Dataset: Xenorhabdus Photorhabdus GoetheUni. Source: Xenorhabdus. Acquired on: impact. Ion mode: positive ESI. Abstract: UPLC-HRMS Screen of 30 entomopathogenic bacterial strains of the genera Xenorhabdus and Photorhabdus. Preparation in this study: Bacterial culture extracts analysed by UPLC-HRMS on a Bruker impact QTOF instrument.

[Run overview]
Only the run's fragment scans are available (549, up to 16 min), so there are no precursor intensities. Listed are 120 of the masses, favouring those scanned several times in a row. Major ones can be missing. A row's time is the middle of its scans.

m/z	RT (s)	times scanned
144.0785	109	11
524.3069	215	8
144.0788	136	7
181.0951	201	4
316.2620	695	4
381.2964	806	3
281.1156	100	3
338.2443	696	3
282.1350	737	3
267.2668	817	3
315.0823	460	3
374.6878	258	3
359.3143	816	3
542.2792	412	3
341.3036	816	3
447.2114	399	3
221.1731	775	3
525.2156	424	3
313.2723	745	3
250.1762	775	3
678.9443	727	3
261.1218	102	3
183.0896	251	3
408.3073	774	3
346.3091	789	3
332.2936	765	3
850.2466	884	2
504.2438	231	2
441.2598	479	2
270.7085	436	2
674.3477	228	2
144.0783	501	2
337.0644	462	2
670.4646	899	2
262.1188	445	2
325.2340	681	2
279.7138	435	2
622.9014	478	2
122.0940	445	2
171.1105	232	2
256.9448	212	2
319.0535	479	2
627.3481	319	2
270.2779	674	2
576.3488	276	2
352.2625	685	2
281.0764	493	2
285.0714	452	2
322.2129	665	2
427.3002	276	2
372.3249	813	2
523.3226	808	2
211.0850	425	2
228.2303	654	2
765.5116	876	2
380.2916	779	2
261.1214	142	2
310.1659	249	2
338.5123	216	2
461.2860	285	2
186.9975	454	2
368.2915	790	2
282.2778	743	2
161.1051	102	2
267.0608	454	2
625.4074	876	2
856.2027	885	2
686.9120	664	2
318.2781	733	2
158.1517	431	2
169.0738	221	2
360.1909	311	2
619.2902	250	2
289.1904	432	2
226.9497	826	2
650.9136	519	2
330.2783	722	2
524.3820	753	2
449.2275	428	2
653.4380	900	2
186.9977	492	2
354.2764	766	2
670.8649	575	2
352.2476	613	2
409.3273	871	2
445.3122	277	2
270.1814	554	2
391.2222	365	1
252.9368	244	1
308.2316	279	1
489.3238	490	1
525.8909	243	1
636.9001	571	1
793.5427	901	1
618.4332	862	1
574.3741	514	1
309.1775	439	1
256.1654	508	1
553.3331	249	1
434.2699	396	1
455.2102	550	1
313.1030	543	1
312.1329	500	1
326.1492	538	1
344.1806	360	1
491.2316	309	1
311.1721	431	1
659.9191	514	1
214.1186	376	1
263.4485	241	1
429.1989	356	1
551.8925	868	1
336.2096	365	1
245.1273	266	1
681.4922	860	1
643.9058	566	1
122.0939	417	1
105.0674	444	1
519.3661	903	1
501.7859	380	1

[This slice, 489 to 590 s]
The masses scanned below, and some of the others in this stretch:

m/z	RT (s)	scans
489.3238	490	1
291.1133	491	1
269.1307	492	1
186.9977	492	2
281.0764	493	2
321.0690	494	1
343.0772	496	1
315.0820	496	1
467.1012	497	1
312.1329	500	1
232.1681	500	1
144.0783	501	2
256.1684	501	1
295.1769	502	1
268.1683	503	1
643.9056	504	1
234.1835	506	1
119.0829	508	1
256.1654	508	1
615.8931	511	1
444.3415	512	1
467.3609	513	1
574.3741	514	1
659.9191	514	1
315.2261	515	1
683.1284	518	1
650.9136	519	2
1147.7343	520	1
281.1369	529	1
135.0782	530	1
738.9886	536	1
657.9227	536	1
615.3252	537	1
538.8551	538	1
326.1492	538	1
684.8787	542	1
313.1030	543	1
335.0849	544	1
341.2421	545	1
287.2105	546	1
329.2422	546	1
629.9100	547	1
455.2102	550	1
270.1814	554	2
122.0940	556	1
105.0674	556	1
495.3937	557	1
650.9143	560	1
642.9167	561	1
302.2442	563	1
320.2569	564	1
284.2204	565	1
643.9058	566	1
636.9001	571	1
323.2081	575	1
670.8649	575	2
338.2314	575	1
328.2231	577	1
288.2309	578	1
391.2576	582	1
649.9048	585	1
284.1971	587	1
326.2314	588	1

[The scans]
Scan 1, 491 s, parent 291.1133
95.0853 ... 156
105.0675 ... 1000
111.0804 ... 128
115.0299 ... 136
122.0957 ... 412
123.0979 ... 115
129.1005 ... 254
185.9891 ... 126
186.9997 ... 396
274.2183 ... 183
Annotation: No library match. No formula scored well. By mass alone: 122.0957 C8H12N+, 95.0853 C7H11+.

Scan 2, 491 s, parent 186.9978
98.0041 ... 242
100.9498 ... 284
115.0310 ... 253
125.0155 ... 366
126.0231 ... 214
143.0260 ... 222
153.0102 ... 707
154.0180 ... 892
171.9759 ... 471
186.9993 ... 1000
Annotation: C6H7N2OS2+; most likely C6H6N2OS2 as [M+H]+. No structure assigned. (p = 0.81).
Assigned peaks: 98.0041: C4H4NS+ (loss of C2H3NOS) | 100.9498: C3HS2+ (loss of C3H6N2O) | 115.0310: C4H7N2S+ (loss of C2OS) | 125.0155: C5H5N2S+ (loss of CH2OS) | 143.0260: C5H7N2OS+ (loss of CS) | 153.0102: C6H5N2OS+ (loss of H2S) | 186.9993: C6H7N2OS2+ precursor

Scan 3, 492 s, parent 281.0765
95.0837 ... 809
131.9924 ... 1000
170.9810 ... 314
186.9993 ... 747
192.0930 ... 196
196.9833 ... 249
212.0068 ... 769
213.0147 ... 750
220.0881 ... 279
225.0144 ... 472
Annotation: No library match. Candidate ion formulas, none certain: C13H17N2OS2+, score 0.56. Top candidate: [M+H]+ of C13H16N2OS2. Assuming C13H17N2OS2+: peaks explained: 225.0144 C9H9N2OS2+, 213.0147 C8H9N2OS2+, 196.9833 C7H5N2OS2+, 186.9993 C6H7N2OS2+, 131.9924 C4H6NS2+, 95.0837 C7H11+. Losses from the precursor: C4H8 to 225.0144, C5H8 to 213.0147.

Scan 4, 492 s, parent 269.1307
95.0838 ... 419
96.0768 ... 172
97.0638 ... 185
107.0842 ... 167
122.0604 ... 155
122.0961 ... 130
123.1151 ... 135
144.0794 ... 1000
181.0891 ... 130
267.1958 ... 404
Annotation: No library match. No formula scored well. By mass alone: 122.0961 C8H12N+.

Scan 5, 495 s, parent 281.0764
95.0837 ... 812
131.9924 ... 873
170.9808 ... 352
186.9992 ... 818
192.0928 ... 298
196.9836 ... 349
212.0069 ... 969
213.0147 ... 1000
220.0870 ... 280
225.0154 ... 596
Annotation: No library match. Candidate ion formulas, none certain: C13H17N2OS2+, score 0.37. Losses from the precursor: C5H8 to 213.0147.

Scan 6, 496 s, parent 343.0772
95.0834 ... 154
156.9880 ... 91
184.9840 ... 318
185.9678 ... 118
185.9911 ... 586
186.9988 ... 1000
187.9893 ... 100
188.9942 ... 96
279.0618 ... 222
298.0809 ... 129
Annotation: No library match. Candidate ion formulas, none certain: C14H19N2O4S2+, score 0.34. Losses from the precursor: CH2O2 + H2O to 279.0618.

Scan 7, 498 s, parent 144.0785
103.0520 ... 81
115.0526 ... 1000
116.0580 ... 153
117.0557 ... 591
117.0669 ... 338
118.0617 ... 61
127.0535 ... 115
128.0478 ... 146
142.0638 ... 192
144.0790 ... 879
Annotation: Ion formula C10H10N+; adduct and structure open. (p = 0.92).
Assigned peaks: 103.0520: C8H7+ (loss of C2H3N) | 115.0526: C9H7+ (loss of CH3N) | 117.0669: C9H9+ (loss of HCN) | 127.0535: C10H7+ (loss of NH3) | 128.0478: C9H6N+ (loss of CH4) | 144.0790: C10H10N+ precursor

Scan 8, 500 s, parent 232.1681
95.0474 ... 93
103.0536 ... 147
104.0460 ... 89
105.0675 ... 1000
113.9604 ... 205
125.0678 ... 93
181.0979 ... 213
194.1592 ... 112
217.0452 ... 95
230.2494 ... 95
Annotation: Best ion formula, uncertain: C15H22NO+. (p = 0.77).
Assigned peaks: 95.0474: C6H7O+ | 103.0536: C8H7+ | 105.0675: C8H9+

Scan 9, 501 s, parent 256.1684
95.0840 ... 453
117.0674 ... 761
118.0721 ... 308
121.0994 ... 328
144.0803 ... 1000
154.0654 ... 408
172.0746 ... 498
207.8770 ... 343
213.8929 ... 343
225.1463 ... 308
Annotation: Best ion formula, uncertain: C17H22NO+.

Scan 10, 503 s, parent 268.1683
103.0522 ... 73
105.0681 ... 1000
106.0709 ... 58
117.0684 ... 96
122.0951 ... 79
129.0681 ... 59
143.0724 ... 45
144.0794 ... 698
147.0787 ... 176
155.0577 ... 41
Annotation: Tentatively the lipid FA 10:4 amide of phenethylamine (C18H21NO, [M+H]+). (p = 0.59).
Assigned peaks: 103.0522: C8H7+ | 105.0681: C8H9+ | 117.0684: C9H9+ | 122.0951: C8H12N+ | 129.0681: C10H9+ | 144.0794: C10H10N+ | 147.0787: C10H11O+

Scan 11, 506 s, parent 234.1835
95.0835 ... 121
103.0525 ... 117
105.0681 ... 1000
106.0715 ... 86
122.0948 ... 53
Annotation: Ion formula C15H24NO+; adduct and structure open. (p = 1.00).
Assigned peaks: 95.0835: C7H11+ | 103.0525: C8H7+ | 105.0681: C8H9+ | 122.0948: C8H12N+

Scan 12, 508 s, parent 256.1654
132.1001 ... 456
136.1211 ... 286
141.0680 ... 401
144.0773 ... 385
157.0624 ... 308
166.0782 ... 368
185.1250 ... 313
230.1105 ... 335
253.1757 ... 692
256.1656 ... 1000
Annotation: Best ion formula, uncertain: C17H22NO+. This scan alone may not settle the call. Some main peaks are unassigned, so the spectrum may be mixed.

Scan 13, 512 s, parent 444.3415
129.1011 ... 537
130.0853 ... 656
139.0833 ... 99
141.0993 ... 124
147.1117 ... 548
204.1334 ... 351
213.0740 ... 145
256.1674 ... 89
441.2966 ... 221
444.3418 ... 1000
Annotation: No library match. Candidate ion formulas, none certain: C23H46N3O5+, score 0.15.

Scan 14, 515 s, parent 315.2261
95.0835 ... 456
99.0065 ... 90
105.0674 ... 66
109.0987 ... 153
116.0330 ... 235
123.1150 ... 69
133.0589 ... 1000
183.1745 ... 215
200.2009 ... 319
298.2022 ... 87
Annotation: Level 3: C16H30N2O4 | [M+H]+ | Asn-C12:0 or isomer | CCCCCCCCCCCC(=O)NC(CC(N)=O)C(=O)O Chain isomers are possible.
Assigned peaks: 95.0835: C7H11+ | 99.0065: C4H3O3+ | 109.0987: C8H13+ | 116.0330: C4H6NO3+ | 123.1150: C9H15+ | 133.0589: C4H9N2O3+ | 183.1745: C12H23O+ | 200.2009: C12H26NO+

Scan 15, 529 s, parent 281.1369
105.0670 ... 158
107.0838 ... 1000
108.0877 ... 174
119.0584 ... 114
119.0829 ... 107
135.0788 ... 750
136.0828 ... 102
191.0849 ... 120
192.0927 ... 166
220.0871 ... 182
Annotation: Ion formula C15H21O5+; adduct and structure open. (p = 0.99).
Possible structures (probability): C=CC1=CC=C(C2OCC3OC(O)CC(O)C3O2)CC1 as [M+H]+: 0.06 | Cc1ccc(C2OC(CO)C(O)C(C(O)CO)O2)cc1C as [M+H-H2O]+: 0.04 | none of these: 0.90
Assigned peaks: 107.0838: C8H11+ | 119.0829: C9H11+ | 135.0788: C9H11O+ | 191.0849: C15H11+

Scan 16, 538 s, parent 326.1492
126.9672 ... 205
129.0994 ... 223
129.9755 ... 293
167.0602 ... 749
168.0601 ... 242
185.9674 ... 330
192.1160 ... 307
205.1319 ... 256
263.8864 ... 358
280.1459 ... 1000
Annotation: Ion formula C18H20N3O3+; adduct and structure open. This scan alone may not settle the call.

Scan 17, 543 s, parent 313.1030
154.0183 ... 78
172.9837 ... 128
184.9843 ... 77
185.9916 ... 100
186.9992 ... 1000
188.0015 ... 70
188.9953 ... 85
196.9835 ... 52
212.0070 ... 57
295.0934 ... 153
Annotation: C14H21N2O2S2+; most likely C14H20N2O2S2 as [M+H]+. No structure assigned. (p = 0.74).
Possible structures for C14H20N2O2S2 [M+H]+ (probability): CCCCCCCC(=O)Nc1c2sscc-2n(C)c1=O (in silico): 0.15 | none of these: 0.85
Assigned peaks: 172.9837: C5H5N2OS2+ | 186.9992: C6H7N2OS2+ | 196.9835: C7H5N2OS2+ | 295.0934: C14H19N2OS2+ (loss of H2O)

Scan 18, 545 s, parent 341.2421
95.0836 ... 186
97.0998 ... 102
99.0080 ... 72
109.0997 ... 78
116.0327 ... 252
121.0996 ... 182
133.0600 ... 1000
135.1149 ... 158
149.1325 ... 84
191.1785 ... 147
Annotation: Tentatively the lipid FA 14:1 amide of asparagine (C18H32N2O4, [M+H]+). (p = 0.56).
Assigned peaks: 95.0836: C7H11+ | 97.0998: C7H13+ | 99.0080: C4H3O3+ | 109.0997: C8H13+ | 116.0327: C4H6NO3+ | 121.0996: C9H13+ | 133.0600: C4H9N2O3+ | 135.1149: C10H15+ | 149.1325: C11H17+ | 191.1785: C14H23+

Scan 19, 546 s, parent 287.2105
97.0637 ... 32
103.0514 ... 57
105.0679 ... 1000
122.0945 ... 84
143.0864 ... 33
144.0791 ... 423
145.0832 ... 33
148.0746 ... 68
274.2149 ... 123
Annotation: C18H27N2O+; most likely C18H26N2O as [M+H]+. No structure assigned. (p = 0.94).
Assigned peaks: 103.0514: C8H7+ | 105.0679: C8H9+ | 122.0945: C8H12N+ | 144.0791: C10H10N+ | 148.0746: C9H10NO+

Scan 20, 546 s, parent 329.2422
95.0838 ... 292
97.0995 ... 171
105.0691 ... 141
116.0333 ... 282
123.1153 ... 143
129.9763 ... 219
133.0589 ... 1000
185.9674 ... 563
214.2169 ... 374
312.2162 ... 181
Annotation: C17H33N2O4+; most likely C17H32N2O4 as [M+H]+. No structure assigned. (p = 0.95). Class: Carboxylic acids and derivatives.
Assigned peaks: 95.0838: C7H11+ | 97.0995: C7H13+ | 105.0691: C8H9+ | 116.0333: C4H6NO3+ | 123.1153: C9H15+ | 133.0589: C4H9N2O3+ | 214.2169: C13H28NO+ | 312.2162: C17H30NO4+ (loss of NH3)

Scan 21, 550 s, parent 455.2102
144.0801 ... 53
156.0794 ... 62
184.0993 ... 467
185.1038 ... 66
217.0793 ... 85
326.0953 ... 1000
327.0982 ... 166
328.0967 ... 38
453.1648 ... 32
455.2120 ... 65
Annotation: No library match. Candidate ion formulas, none certain: C24H31N4O3S+, score 0.11.

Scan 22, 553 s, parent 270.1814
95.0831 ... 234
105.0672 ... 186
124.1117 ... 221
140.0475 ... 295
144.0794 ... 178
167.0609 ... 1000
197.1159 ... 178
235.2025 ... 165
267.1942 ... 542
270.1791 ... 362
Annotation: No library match. No formula scored well. By mass alone: 124.1117 C8H14N+.

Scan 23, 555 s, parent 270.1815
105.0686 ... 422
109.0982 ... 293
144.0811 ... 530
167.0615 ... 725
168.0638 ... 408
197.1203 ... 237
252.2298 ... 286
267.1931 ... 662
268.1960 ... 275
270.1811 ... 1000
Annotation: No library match. No formula scored well.

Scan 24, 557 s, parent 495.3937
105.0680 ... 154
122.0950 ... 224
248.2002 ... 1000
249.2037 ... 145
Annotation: Ion formula C32H51N2O2+; adduct and structure open. (p = 0.99). Class: Fatty Acyls.
Assigned peaks: 105.0680: C8H9+ | 122.0950: C8H12N+ | 248.2002: C16H26NO+

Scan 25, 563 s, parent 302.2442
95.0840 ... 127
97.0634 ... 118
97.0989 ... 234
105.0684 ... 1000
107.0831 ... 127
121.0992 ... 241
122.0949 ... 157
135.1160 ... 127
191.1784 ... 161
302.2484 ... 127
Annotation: Ion formula C20H32NO+; adduct and structure open. (p = 0.94). Class: Fatty Acyls. This scan alone may not settle the call.
Assigned peaks: 95.0840: C7H11+ | 97.0634: C6H9O+ | 97.0989: C7H13+ | 105.0684: C8H9+ | 107.0831: C8H11+ | 121.0992: C9H13+ | 122.0949: C8H12N+ | 135.1160: C10H15+ | 191.1784: C14H23+ | 302.2484: C20H32NO+ precursor

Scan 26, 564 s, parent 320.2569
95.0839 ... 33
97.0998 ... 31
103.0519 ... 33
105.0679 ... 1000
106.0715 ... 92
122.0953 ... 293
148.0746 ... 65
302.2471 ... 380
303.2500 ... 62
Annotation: C20H34NO2+; most likely C20H33NO2 as [M+H]+. No structure assigned. (p = 1.00). Class: Fatty Acyls.
Assigned peaks: 105.0679: C8H9+ | 122.0953: C8H12N+ | 148.0746: C9H10NO+ | 302.2471: C20H32NO+ (loss of H2O)

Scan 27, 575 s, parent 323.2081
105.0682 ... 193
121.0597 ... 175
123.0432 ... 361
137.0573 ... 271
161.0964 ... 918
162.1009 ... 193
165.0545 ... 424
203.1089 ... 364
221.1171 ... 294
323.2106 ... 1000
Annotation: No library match. No formula scored well.

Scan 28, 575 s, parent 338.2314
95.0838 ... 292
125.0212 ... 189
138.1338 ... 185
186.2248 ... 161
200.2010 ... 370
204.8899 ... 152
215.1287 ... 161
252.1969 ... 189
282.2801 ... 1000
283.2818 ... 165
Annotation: Best ion formula, uncertain: C19H32NO4+. Some main peaks are unassigned, so the spectrum may be mixed.

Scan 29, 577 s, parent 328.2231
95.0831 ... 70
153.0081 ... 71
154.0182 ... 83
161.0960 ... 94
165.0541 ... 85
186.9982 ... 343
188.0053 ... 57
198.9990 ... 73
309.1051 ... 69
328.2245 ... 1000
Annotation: Ion formula C19H31NNaO2+; adduct and structure open. This ion alone may not settle the call.

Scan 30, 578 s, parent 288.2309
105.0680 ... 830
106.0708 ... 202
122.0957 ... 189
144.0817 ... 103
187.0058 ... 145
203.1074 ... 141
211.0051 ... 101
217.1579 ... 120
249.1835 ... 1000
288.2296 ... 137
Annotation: Best ion formula, uncertain: C19H30NO+. Some main peaks are unassigned, so the spectrum may be mixed.

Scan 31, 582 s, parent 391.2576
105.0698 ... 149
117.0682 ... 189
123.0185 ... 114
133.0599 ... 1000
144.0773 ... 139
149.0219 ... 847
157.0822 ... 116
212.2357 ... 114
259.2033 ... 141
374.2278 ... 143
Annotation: Best ion formula, uncertain: C22H35N2O4+. (p = 0.56).
Possible structures for C22H34N2O4 [M+H]+ (probability): NC(=O)CC(NC(=O)CCCCCCCCCCCc1ccccc1)C(=O)O (in silico): 0.12 | none of these: 0.88
Assigned peaks: 105.0698: C8H9+ | 117.0682: C9H9+ | 123.0185: C5H3N2O2+ | 133.0599: C4H9N2O3+ | 149.0219: C8H5O3+ | 212.2357: C14H30N+ | 259.2033: C18H27O+ | 374.2278: C22H32NO4+ (loss of NH3)

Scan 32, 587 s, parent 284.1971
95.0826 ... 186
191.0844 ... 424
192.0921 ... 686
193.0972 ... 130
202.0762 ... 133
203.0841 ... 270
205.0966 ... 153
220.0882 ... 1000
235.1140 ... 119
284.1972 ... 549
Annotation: Best ion formula, uncertain: C17H27NNaO+. This ion alone may not settle the call. Some main peaks are unassigned, so the spectrum may be mixed.

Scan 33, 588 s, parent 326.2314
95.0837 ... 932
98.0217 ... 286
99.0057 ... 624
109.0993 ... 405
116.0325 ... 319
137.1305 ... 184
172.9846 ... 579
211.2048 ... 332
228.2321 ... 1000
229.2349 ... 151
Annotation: C18H32NO4+; most likely C18H31NO4 as [M+H]+. No structure assigned. (p = 0.89).
Possible structures (probability): CCCCCCCCCCCCCC(=O)NC(=O)C=CC(=O)O as [M+H]+ (in silico): 0.08 | N-Myristoyl Aspartic acid, CCCCCCCCCCCCCC(=O)NC(CC(=O)O)C(=O)O as [M+H-H2O]+: 0.03 | none of these: 0.89
Assigned peaks: 95.0837: C7H11+ | 98.0217: C4H4NO2+ | 99.0057: C4H3O3+ | 109.0993: C8H13+ | 116.0325: C4H6NO3+ | 137.1305: C10H17+ | 211.2048: C14H27O+ | 228.2321: C14H30NO+ (loss of C4H2O3)

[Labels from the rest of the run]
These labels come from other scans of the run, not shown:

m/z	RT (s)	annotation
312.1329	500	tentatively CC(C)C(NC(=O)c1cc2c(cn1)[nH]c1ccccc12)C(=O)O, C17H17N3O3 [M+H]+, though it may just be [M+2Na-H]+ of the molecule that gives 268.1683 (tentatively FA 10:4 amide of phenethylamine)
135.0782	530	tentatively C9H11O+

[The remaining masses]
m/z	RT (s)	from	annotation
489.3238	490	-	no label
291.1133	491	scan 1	no label
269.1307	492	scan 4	no label
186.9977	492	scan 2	probably C6H6N2OS2 [M+H]+
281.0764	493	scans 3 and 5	no label
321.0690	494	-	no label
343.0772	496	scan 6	no label
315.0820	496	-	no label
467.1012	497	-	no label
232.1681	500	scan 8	tentatively C15H22NO+
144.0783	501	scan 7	C10H10N+
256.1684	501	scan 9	tentatively C17H22NO+
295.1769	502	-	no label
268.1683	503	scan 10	tentatively FA 10:4 amide of phenethylamine, C18H21NO [M+H]+
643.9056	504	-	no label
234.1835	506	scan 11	C15H24NO+
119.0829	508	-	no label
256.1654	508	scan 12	tentatively C17H22NO+ (the spectrum may be mixed)
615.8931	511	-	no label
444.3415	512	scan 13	no label
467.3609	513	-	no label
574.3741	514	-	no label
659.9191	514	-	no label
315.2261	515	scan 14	tentatively Asn-C12:0 or an isomer, C16H30N2O4 [M+H]+
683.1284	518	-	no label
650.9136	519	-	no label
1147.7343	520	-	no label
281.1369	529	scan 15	C15H21O5+
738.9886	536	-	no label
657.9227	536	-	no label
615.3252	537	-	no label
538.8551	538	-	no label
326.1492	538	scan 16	probably C18H20N3O3+
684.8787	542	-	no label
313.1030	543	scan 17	probably C14H20N2O2S2 [M+H]+
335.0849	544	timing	probably [M+Na]+ of the molecule that gives 313.1030 (C14H20N2O2S2)
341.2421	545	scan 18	tentatively FA 14:1 amide of asparagine, C18H32N2O4 [M+H]+
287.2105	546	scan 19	probably C18H26N2O [M+H]+
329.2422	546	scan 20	probably C17H32N2O4 [M+H]+
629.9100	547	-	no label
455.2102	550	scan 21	no label
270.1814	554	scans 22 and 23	no label
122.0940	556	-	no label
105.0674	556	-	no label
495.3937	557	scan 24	C32H51N2O2+
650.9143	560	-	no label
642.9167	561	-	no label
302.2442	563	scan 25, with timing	probably [M+H-H2O]+ of the molecule that gives 320.2569 (C20H33NO2)
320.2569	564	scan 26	probably C20H33NO2 [M+H]+
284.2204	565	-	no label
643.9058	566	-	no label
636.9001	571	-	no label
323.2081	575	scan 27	no label
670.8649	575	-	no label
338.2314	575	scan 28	tentatively C19H32NO4+ (the spectrum may be mixed)
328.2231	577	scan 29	probably C19H31NNaO2+
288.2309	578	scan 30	tentatively C19H30NO+ (the spectrum may be mixed)
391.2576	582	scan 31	tentatively C22H35N2O4+
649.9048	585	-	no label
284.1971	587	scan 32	tentatively C17H27NNaO+ (the spectrum may be mixed)
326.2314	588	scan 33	probably C18H31NO4 [M+H]+

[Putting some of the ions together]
- At 543 s, 2 masses probably come from one molecule, C14H20N2O2S2: 313.1030 [M+H]+ and 335.0849 [M+Na]+.
- At 564 s, 2 masses probably come from one molecule, C20H33NO2: 320.2569 [M+H]+ and 302.2442 [M+H-H2O]+.